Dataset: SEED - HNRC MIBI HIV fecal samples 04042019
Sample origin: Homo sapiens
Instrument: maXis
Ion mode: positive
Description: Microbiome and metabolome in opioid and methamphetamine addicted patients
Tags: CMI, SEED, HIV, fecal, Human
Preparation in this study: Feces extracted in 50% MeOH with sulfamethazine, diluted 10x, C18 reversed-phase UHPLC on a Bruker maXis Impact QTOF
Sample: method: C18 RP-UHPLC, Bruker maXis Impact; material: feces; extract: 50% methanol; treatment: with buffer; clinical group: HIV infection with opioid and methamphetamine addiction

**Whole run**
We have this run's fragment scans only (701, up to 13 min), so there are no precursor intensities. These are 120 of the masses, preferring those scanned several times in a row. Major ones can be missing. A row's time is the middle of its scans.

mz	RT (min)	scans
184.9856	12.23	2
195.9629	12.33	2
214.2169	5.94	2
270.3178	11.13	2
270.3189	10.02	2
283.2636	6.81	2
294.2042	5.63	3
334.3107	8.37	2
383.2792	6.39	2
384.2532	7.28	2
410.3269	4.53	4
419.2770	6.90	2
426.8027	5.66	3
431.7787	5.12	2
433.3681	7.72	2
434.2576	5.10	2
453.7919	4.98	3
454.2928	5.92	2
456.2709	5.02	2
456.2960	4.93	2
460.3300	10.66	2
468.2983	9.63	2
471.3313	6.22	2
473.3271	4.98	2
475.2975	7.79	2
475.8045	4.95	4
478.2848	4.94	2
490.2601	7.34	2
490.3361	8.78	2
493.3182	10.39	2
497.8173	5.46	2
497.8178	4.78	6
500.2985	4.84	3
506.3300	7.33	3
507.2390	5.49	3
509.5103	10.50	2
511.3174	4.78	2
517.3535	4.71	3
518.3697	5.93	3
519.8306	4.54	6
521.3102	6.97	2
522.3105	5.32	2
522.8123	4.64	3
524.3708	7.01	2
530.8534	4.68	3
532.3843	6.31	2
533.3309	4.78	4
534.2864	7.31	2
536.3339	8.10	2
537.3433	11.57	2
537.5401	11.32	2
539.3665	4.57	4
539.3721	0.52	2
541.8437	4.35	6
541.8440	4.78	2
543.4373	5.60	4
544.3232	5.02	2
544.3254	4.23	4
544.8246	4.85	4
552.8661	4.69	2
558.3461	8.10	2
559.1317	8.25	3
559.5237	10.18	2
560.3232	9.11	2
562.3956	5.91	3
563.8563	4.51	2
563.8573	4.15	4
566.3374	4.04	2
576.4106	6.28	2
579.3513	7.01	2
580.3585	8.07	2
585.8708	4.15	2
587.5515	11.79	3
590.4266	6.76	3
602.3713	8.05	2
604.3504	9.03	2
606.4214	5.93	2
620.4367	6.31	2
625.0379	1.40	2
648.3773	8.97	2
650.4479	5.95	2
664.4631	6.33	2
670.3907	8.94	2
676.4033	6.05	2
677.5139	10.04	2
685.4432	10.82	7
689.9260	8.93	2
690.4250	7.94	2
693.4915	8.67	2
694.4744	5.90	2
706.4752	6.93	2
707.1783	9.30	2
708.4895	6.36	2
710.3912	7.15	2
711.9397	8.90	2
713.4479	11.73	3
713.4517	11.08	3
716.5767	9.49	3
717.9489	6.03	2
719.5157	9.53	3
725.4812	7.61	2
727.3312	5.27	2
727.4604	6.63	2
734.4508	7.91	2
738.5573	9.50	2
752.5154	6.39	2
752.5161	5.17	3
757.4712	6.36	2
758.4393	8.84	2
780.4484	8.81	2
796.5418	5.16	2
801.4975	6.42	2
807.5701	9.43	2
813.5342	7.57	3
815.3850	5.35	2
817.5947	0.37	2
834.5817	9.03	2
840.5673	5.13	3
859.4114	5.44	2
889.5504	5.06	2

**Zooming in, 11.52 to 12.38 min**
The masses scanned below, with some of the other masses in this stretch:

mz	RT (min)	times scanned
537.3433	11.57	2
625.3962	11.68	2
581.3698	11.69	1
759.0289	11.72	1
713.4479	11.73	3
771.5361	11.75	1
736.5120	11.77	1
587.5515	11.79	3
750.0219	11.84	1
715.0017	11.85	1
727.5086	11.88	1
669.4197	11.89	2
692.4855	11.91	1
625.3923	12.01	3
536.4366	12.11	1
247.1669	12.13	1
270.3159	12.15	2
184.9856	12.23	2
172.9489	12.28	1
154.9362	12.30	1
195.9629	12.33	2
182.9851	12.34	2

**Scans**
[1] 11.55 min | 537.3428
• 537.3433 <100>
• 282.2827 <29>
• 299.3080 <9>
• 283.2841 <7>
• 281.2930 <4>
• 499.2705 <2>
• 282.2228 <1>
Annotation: Tentative composition C28H50NaO8+. This ion alone may not settle the call.

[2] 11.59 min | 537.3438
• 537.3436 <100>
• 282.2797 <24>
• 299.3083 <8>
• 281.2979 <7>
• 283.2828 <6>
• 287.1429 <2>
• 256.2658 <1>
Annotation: Tentative composition C28H50NaO8+. This ion alone may not settle the call.

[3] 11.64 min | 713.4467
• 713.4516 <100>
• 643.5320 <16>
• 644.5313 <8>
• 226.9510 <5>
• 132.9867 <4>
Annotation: Tentative composition C36H66NaO12+. This ion alone may not settle the call.

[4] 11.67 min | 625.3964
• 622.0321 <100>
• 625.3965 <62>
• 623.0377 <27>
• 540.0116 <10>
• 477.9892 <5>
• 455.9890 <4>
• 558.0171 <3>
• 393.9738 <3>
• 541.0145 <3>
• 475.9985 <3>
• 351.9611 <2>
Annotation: Tentative composition C32H58NaO10+. This ion alone may not settle the call. Some main peaks are unassigned, so the spectrum may be mixed.

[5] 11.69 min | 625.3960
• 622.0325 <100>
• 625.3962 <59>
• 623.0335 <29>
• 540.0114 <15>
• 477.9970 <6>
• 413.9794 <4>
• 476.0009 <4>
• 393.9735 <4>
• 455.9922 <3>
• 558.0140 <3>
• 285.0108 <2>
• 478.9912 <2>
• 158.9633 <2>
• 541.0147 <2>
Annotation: Tentative composition C32H58NaO10+. This ion alone may not settle the call. Some main peaks are unassigned, so the spectrum may be mixed.

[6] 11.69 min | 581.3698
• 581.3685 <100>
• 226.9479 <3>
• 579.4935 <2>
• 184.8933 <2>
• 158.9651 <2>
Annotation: Tentative composition C30H54NaO9+. This ion alone may not settle the call.

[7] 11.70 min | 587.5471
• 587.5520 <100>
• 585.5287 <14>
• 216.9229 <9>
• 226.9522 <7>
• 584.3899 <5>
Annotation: Reads as inorganic or metal-containing ion. This scan alone may not settle the call.

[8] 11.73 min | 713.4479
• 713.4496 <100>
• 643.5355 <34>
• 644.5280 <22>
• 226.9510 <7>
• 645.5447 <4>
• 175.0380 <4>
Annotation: Tentative composition C36H66NaO12+. This ion alone may not settle the call.

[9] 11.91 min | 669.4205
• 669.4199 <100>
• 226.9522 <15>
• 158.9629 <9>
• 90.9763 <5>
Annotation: Tentative composition C34H62NaO11+. This ion alone may not settle the call.

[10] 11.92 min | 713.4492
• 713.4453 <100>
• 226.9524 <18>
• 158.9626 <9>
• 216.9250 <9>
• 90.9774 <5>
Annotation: Tentative composition C36H66NaO12+. This ion alone may not settle the call.

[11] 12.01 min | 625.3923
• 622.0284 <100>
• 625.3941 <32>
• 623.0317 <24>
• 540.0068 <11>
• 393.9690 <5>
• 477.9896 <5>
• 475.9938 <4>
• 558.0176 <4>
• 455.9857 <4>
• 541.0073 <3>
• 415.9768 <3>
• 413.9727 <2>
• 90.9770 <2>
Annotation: Ion formula C32H58NaO10+; adduct and structure open. This ion alone may not settle the call. Some main peaks are unassigned, so the spectrum may be mixed.

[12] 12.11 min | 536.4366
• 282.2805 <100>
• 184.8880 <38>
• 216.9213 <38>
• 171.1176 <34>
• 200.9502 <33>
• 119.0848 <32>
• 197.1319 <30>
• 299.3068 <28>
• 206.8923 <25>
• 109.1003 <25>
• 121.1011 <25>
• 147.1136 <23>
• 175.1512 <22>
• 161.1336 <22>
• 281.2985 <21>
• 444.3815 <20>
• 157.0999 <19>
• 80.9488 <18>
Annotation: Small ions: 171.1176 C13H15+, 161.1336 C12H17+.

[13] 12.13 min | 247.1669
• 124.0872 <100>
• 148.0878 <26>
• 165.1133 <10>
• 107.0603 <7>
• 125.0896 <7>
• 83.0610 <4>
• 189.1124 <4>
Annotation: Tentative composition C12H19N6+.
Peaks: 83.0610 C4H7N2+; 107.0603 C6H7N2+; 124.0872 C6H10N3+; 148.0878 C8H10N3+ (loss of C4H9N3); 165.1133 C8H13N4+ (loss of C4H6N2)

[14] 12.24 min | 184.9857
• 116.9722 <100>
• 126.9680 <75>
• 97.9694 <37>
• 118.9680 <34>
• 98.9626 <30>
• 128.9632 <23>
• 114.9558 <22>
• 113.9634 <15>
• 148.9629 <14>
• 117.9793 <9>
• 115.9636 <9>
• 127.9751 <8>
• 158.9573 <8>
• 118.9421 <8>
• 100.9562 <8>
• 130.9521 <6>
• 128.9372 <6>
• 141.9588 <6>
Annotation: Reads as inorganic or metal-containing ion.

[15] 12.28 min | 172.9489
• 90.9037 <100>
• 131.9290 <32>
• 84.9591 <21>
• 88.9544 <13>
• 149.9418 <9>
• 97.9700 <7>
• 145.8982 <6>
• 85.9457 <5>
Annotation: Reads as inorganic or metal-containing ion.

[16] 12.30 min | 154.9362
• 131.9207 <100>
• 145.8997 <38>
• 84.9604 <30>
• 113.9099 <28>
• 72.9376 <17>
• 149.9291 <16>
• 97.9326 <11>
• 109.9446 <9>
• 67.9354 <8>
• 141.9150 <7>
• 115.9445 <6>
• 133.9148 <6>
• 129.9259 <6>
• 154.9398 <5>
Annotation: Reads as inorganic or metal-containing ion.

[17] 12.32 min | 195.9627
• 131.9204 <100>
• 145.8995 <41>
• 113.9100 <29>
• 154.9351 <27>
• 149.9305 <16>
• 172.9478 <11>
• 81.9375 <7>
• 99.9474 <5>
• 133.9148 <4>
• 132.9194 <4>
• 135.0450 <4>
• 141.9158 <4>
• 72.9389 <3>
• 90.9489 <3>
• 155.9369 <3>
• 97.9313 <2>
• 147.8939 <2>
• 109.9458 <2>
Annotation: Reads as inorganic or metal-containing ion.

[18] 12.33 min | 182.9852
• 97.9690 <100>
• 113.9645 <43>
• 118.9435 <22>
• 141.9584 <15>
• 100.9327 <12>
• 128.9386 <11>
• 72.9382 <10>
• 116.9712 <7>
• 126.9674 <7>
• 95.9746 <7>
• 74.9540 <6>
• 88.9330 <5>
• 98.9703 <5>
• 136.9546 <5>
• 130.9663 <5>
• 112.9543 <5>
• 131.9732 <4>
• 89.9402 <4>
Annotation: Reads as inorganic or metal-containing ion.

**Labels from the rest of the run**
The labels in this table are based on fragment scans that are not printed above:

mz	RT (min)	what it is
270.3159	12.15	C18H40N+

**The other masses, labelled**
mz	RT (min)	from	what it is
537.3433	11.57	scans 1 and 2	tentatively C28H50NaO8+
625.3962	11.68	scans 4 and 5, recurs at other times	tentatively C32H58NaO10+ (the spectrum may be mixed) (perhaps background, or a peak's tail)
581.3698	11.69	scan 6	tentatively C30H54NaO9+
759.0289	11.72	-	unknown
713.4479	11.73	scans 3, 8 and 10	tentatively C36H66NaO12+
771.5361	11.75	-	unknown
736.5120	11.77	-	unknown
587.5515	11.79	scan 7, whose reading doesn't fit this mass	unknown
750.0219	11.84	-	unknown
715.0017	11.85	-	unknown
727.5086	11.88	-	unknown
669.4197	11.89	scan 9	tentatively C34H62NaO11+
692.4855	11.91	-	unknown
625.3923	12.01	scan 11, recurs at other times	probably C32H58NaO10+ (the spectrum may be mixed) (perhaps background, or a peak's tail)
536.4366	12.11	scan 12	unknown
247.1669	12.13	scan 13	tentatively C12H19N6+
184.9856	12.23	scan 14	probably an inorganic or metal-containing ion
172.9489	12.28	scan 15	probably an inorganic or metal-containing ion
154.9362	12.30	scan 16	probably an inorganic or metal-containing ion
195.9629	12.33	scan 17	probably an inorganic or metal-containing ion
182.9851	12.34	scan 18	probably an inorganic or metal-containing ion